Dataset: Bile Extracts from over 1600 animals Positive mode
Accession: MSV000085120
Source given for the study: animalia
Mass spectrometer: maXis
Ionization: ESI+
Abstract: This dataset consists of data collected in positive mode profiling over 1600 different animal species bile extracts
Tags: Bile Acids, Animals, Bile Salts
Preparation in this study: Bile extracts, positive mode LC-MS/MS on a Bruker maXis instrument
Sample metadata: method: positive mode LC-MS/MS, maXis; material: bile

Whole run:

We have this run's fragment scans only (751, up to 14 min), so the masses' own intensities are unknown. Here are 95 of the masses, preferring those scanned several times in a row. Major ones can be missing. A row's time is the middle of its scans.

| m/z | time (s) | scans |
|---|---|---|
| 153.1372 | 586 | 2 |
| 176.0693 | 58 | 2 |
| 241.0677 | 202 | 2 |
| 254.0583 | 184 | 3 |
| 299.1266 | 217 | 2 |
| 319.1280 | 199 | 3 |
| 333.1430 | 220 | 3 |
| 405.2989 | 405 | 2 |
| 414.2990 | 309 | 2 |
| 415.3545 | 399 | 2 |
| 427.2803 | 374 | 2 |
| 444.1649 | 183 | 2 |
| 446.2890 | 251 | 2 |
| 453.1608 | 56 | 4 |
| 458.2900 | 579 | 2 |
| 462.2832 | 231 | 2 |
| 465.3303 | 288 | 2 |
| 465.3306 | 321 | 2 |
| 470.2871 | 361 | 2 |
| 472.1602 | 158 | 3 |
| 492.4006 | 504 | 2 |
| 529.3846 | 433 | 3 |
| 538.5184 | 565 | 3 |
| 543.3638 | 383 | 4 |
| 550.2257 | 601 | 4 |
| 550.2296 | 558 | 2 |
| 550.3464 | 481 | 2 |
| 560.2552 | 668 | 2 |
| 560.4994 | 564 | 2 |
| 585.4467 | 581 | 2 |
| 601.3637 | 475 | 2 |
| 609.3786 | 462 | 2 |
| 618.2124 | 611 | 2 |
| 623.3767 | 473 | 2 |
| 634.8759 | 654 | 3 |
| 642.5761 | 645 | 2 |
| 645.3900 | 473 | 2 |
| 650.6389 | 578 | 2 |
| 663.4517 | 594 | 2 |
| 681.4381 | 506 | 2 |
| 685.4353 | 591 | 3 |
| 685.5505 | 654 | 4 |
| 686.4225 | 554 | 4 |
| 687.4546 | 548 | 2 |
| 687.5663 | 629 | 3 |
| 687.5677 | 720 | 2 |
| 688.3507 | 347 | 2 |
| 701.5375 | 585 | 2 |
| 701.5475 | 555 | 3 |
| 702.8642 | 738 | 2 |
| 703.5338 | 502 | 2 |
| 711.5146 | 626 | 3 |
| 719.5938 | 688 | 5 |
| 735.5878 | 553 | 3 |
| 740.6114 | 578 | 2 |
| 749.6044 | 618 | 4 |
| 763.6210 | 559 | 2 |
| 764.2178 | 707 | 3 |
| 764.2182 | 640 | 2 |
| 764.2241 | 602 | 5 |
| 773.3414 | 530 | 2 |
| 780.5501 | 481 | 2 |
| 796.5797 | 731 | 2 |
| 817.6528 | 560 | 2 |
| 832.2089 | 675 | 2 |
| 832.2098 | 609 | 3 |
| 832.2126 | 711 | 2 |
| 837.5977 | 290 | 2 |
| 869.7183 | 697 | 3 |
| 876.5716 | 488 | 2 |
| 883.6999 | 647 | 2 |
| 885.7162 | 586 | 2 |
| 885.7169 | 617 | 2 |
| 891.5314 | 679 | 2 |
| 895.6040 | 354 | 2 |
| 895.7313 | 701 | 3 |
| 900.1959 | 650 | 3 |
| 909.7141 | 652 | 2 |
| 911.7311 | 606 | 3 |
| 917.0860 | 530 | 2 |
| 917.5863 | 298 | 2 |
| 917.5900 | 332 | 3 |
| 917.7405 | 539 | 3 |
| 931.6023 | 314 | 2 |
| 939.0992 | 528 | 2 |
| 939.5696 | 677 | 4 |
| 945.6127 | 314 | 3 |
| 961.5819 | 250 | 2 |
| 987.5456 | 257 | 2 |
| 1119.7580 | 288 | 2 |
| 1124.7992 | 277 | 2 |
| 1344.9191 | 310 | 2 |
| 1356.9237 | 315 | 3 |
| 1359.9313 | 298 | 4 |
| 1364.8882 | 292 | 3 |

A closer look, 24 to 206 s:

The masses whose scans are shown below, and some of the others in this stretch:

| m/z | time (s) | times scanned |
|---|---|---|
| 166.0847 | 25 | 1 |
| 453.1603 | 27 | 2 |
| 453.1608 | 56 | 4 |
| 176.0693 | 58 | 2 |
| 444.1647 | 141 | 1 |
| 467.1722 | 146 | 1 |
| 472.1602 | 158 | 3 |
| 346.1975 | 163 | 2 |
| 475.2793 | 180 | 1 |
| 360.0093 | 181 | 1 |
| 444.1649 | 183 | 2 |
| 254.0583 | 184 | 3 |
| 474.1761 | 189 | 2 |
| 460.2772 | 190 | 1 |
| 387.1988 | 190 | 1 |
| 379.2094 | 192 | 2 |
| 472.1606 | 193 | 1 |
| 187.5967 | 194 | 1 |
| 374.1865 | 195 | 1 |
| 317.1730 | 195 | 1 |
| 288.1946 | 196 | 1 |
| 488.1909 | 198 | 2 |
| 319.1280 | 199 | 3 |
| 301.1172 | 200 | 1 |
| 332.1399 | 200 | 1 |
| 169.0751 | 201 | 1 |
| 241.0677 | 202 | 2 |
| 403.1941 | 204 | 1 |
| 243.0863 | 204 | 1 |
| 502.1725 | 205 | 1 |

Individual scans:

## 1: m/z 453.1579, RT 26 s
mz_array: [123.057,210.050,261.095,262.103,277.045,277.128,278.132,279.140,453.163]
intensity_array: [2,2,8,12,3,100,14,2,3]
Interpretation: C19H25N4O9+; most likely C19H24N4O9 as [M+H]+. No structure assigned. Class: Organooxygen compounds.
Assigned peaks:
  m/z 453.163 precursor
  m/z 277.128 C13H17N4O3+ loss of C6H8O6

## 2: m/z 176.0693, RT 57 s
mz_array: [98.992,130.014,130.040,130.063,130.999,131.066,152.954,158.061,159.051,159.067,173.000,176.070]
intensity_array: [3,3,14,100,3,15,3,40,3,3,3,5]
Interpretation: C10H10NO2+; most likely C10H9NO2 as [M+H]+. No structure assigned.
Assigned peaks:
  m/z 176.070 precursor
  m/z 158.061 C10H8NO+ loss of H2O
  m/z 130.063 C9H8N+ loss of CH2O2
Ranked candidates for C10H9NO2 [M+H]+:
  Indole-3-acetic acid, O=C(O)Cc1c[nH]c2ccccc12 31%
  Indole-2-acetic acid, O=C(O)Cc1cc2ccccc2[nH]1 12%
  something else 57%

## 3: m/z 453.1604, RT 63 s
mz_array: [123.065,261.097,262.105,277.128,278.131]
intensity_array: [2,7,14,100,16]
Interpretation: C19H25N4O9+; most likely C19H24N4O9 as [M+H]+. No structure assigned. Class: Organooxygen compounds.
Assigned peaks:
  m/z 277.128 C13H17N4O3+ loss of C6H8O6
  m/z 262.105 C14H16NO4+ loss of C5H9N3O5

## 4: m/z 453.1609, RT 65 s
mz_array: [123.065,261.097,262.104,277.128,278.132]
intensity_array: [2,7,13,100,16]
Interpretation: C19H25N4O9+; most likely C19H24N4O9 as [M+H]+. No structure assigned. Class: Organooxygen compounds.
Assigned peaks:
  m/z 277.128 C13H17N4O3+ loss of C6H8O6

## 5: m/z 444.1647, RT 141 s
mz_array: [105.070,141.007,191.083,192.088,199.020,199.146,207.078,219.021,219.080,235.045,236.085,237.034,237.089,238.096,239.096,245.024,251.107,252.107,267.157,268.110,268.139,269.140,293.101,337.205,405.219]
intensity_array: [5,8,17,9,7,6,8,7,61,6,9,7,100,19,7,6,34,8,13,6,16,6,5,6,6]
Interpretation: The ion is C23H26NO8+. Class: Aporphines.
Assigned peaks:
  m/z 293.101 C15H17O6+ loss of C8H9NO2
  m/z 268.110 C20H14N+
  m/z 251.107 C17H15O2+ loss of C6H11NO6
  m/z 237.089 C16H13O2+
  m/z 235.045 C8H11O8+
  m/z 219.080 C16H11O+
  m/z 207.078 C15H11O+
  m/z 199.146 C15H19+
  m/z 191.083 C15H11+
  m/z 105.070 C8H9+

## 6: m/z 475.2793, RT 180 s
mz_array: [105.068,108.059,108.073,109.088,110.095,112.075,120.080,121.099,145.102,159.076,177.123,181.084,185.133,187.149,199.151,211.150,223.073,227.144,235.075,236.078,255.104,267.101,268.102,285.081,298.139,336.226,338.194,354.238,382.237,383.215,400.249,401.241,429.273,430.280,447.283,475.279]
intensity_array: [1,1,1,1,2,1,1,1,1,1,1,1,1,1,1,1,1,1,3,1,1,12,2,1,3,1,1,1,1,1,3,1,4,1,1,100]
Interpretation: Precursor loses CH2O2 to 429.273, C2H5NO2 to 400.249. Formula: undetermined. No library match.

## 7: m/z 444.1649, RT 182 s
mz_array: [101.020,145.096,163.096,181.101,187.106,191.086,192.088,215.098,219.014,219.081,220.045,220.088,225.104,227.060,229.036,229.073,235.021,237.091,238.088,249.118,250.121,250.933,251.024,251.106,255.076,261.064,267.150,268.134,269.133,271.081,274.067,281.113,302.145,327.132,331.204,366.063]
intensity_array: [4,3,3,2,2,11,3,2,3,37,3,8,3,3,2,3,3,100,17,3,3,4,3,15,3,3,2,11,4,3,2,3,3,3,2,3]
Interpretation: The ion is C23H26NO8+.
Assigned peaks:
  m/z 269.133 C21H17+
  m/z 251.106 C17H15O2+ loss of C6H11NO6
  m/z 237.091 C16H13O2+
  m/z 219.081 C16H11O+
  m/z 191.086 C15H11+

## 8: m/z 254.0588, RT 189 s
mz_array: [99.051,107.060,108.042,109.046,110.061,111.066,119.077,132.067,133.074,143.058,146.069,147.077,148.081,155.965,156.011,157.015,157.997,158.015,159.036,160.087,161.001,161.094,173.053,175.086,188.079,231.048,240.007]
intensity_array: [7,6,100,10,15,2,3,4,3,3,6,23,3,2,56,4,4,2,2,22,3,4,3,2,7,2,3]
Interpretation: C10H12N3O3S+; most likely C10H11N3O3S as [M+H]+. No structure assigned. Class: Benzene and substituted derivatives.
Assigned peaks:
  m/z 188.079 C10H10N3O+ loss of H2O2S
  m/z 160.087 C9H10N3+ loss of CH2O3S
  m/z 156.011 C6H6NO2S+ loss of C4H6N2O
  m/z 146.069 C8H8N3+ loss of C2H4O3S
  m/z 110.061 C6H8NO+ loss of C4H4N2O2S
  m/z 108.042 C6H6NO+ loss of C4H6N2O2S
  m/z 107.060 C6H7N2+ loss of C4H5NO3S

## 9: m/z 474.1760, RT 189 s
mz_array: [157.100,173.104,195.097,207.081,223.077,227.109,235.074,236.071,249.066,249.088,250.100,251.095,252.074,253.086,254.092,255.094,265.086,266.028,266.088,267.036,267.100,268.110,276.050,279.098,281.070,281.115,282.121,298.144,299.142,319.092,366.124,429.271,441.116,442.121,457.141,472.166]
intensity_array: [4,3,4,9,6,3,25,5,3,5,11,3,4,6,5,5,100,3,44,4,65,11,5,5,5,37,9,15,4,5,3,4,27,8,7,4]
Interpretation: Precursor loses C6H8O6 to 298.144. Tentative formulas, best first: C24H28NO9+, score 0.37. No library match.

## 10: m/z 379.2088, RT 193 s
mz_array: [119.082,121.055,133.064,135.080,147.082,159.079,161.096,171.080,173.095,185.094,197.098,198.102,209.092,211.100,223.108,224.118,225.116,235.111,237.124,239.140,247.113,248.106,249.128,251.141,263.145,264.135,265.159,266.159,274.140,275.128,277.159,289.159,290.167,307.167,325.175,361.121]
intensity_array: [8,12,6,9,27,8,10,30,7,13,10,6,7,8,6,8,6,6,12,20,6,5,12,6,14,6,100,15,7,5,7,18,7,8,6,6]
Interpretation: Best ion formula, uncertain: C21H31O6+. Class: Steroids and steroid derivatives.
Assigned peaks:
  m/z 307.167 C21H23O2+
  m/z 289.159 C21H21O+
  m/z 277.159 C20H21O+
  m/z 275.128 C16H19O4+ loss of C5H12O2
  m/z 265.159 C19H21O+
  m/z 251.141 C18H19O+
  m/z 249.128 C18H17O+
  m/z 247.113 C18H15O+
  m/z 185.094 C13H13O+ loss of C8H18O5
  m/z 173.095 C12H13O+
  m/z 171.080 C12H11O+
  m/z 161.096 C11H13O+
  m/z 159.079 C11H11O+
  m/z 135.080 C9H11O+
  m/z 133.064 C9H9O+
Ranked candidates for C21H30O6 [M+H]+:
  6beta-hydroxy-20beta-dihydro-prednisolone, CC12C=CC(=O)C=C1C(O)CC1C2C(O)CC2(C)C1CCC2(O)C(O)CO 27%
  CC12CCC(=O)C=C1CC(O)C1C2C(O)CC2(C)C1CCC2(O)C(=O)CO 12%
  CC12C=CC(=O)C=C1CCC1C2C(O)CC2(C)C1CC(O)C2(O)C(O)CO 8%
  something else 53%

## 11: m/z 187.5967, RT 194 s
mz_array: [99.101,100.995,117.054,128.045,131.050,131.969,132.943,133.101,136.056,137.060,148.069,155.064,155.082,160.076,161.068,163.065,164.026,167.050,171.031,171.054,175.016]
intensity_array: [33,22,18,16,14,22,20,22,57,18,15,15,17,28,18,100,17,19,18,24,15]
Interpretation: Formula: undetermined. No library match.

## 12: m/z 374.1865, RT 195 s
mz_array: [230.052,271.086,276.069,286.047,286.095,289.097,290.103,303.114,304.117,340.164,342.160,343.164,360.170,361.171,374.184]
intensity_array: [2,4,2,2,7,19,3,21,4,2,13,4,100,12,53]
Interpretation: Best ion formula, uncertain: C20H25FN3O3+.
Assigned peaks:
  m/z 374.184 precursor
  m/z 360.170 C19H23FN3O3+ loss of CH2
  m/z 342.160 C19H21FN3O2+ loss of CH4O
  m/z 303.114 C16H16FN2O3+ loss of C4H9N
  m/z 289.097 C15H14FN2O3+ loss of C5H11N
  m/z 286.095 C15H13FN3O2+ loss of C5H12O

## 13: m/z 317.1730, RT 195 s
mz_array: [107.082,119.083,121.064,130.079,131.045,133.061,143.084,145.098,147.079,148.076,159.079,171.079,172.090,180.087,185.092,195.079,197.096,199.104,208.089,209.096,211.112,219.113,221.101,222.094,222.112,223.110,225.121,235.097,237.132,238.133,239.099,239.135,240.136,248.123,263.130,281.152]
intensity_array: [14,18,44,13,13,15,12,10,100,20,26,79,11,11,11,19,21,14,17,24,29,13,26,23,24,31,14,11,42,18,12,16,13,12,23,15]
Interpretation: C19H25O4+; most likely C19H24O4 as [M+H]+. No structure assigned.

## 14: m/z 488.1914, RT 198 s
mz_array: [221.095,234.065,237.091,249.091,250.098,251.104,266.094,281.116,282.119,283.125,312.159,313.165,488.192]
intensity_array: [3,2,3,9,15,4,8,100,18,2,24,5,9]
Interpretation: C25H30NO9+; most likely C25H29NO9 as [M+H]+. No structure assigned.
Assigned peaks:
  m/z 488.192 precursor
  m/z 312.159 C19H22NO3+ loss of C6H8O6
  m/z 281.116 C18H17O3+
  m/z 266.094 C20H12N+
  m/z 249.091 C17H13O2+

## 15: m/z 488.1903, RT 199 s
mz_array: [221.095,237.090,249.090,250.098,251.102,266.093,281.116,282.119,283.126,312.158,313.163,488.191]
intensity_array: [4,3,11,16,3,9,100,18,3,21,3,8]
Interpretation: C25H30NO9+; most likely C25H29NO9 as [M+H]+. No structure assigned.
Assigned peaks:
  m/z 488.191 precursor
  m/z 312.158 C19H22NO3+ loss of C6H8O6
  m/z 281.116 C18H17O3+
  m/z 266.093 C20H12N+
  m/z 249.090 C17H13O2+
  m/z 221.095 C16H13O+

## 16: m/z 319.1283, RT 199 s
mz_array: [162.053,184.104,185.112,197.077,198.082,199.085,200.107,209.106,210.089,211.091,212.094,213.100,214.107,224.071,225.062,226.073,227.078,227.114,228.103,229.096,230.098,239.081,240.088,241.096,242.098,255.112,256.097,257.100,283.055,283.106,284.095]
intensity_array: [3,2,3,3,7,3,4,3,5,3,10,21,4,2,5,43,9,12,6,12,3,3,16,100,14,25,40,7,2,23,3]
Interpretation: C16H19N2O5+; most likely C16H18N2O5 as [M+H]+. No structure assigned.
Assigned peaks:
  m/z 283.106 C16H15N2O3+ loss of 2 H2O
  m/z 256.097 C15H14NO3+ loss of CH5NO2
  m/z 255.112 C15H15N2O2+ loss of CH2O2 + H2O
  m/z 241.096 C14H13N2O2+ loss of C2H6O3
  m/z 229.096 C13H13N2O2+ loss of C3H6O3
  m/z 228.103 C14H14NO2+ loss of C2H5NO3
  m/z 213.100 C13H13N2O+ loss of C3H6O4
  m/z 210.089 C14H12NO+ loss of C2H7NO4
Ranked candidates for C16H18N2O5 [M+H]+:
  C=CC1=C(C)C(O)(C=C2NC(=O)C(CCC(=O)O)=C2C)NC1=O 10%
  C=CC1=C(C)C(=O)NC1(O)C=C1NC(=O)C(CCC(=O)O)=C1C 8%
  C=CC1=C(C)C(=O)NC1=CC1(O)NC(=O)C(CCC(=O)O)=C1C 5%
  something else 77%

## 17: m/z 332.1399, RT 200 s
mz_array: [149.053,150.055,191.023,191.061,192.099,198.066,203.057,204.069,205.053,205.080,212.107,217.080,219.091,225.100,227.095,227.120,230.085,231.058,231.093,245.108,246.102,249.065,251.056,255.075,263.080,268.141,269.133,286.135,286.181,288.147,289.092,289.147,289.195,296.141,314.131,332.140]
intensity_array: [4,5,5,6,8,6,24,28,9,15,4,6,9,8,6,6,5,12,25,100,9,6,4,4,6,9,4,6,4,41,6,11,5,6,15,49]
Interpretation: C17H19FN3O3+; most likely C17H18FN3O3 as [M+H]+. No structure assigned. Class: Quinolines and derivatives.
Assigned peaks:
  m/z 332.140 precursor
  m/z 314.131 C17H17FN3O2+ loss of H2O
  m/z 288.147 C16H19FN3O+ loss of CO2
  m/z 286.135 C16H17FN3O+ loss of CH2O2
  m/z 268.141 C16H18N3O+ loss of CHFO2
  m/z 263.080 C13H12FN2O3+ loss of C4H7N
  m/z 249.065 C12H10FN2O3+ loss of C5H9N
  m/z 231.093 C13H12FN2O+ loss of C4H7NO2
  m/z 227.120 C16H16F+ loss of CH3N3O3
  m/z 227.095 C14H12FN2+ loss of C3H7NO3
  m/z 225.100 C14H13N2O+ loss of C3H6FNO2
  m/z 192.099 C11H14NO2+ loss of C6H5FN2O
  m/z 191.061 C10H8FN2O+ loss of C7H11NO2
  m/z 191.023 C9H4FN2O2+ loss of C8H15NO

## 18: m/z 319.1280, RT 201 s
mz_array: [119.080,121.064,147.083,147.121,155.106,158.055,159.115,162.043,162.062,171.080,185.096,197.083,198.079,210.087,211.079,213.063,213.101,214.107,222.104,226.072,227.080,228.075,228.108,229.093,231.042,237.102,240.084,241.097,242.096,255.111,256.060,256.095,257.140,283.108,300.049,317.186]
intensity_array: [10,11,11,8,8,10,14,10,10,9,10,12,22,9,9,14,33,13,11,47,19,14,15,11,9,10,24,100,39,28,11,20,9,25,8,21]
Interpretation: The ion is C16H19N2O5+. Another ion of the same compound would help confirm this.
Assigned peaks:
  m/z 283.108 C16H15N2O3+ loss of 2 H2O
  m/z 256.095 C15H14NO3+ loss of CH5NO2
  m/z 256.060 C14H10NO4+
  m/z 255.111 C15H15N2O2+ loss of CH2O2 + H2O
  m/z 241.097 C14H13N2O2+ loss of C2H6O3
  m/z 240.084 C11H14NO5+ loss of C5H5N
  m/z 237.102 C15H13N2O+
  m/z 227.080 C13H11N2O2+ loss of C3H8O3
  m/z 226.072 C10H12NO5+ loss of C6H7N
  m/z 213.101 C13H13N2O+ loss of C3H6O4
  m/z 185.096 C13H13O+ loss of C3H6N2O4
  m/z 171.080 C12H11O+ loss of C4H8N2O4
  m/z 159.115 C12H15+ loss of C4H4N2O5
  m/z 155.106 C9H15O2+ loss of C7H4N2O3
  m/z 121.064 C8H9O+ loss of C8H10N2O4
  m/z 119.080 C4H11N2O2+

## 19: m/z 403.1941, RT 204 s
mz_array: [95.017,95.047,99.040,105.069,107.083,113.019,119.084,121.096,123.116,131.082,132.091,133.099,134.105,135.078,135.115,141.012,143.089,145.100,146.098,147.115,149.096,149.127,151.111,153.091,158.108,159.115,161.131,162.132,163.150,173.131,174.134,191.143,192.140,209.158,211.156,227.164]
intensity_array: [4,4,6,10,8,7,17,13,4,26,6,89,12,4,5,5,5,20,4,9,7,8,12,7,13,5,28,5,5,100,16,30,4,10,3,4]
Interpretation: The ion is C19H31O9+.
Assigned peaks:
  m/z 227.164 C13H23O3+ loss of C6H8O6
  m/z 191.143 C13H19O+
  m/z 173.131 C13H17+
  m/z 161.131 C12H17+
  m/z 159.115 C12H15+
  m/z 153.091 C9H13O2+
  m/z 151.111 C10H15O+
  m/z 149.096 C10H13O+
  m/z 147.115 C11H15+
  m/z 145.100 C11H13+
  m/z 135.115 C10H15+
  m/z 135.078 C9H11O+
  m/z 119.084 C9H11+
  m/z 105.069 C8H9+

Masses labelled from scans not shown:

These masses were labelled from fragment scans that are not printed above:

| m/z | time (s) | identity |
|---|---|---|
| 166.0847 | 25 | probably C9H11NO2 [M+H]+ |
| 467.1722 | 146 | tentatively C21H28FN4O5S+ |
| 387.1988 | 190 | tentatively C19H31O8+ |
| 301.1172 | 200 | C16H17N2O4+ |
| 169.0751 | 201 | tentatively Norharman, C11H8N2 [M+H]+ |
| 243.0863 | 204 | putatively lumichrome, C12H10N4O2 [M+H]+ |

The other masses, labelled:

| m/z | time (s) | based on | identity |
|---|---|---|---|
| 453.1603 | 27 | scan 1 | probably C19H24N4O9 [M+H]+ |
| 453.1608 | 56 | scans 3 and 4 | probably C19H24N4O9 [M+H]+ |
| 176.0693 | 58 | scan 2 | probably C10H9NO2 [M+H]+ |
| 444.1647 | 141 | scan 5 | C23H26NO8+ |
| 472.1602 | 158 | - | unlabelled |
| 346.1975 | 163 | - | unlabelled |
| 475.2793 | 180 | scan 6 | unlabelled |
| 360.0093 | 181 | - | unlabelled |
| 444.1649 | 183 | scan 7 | C23H26NO8+ |
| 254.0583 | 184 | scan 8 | probably C10H11N3O3S [M+H]+ |
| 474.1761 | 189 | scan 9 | unlabelled |
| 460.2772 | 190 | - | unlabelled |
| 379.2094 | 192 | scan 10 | tentatively C21H31O6+ |
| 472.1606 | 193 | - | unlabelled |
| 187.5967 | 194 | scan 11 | unlabelled |
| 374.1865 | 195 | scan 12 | tentatively C20H25FN3O3+ |
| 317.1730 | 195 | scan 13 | probably C19H24O4 [M+H]+ |
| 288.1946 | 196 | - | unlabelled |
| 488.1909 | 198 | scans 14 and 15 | probably C25H29NO9 [M+H]+ |
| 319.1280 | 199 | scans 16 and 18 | probably C16H18N2O5 [M+H]+ |
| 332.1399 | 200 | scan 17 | probably C17H18FN3O3 [M+H]+ |
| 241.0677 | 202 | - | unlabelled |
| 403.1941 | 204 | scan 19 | C19H31O9+ |
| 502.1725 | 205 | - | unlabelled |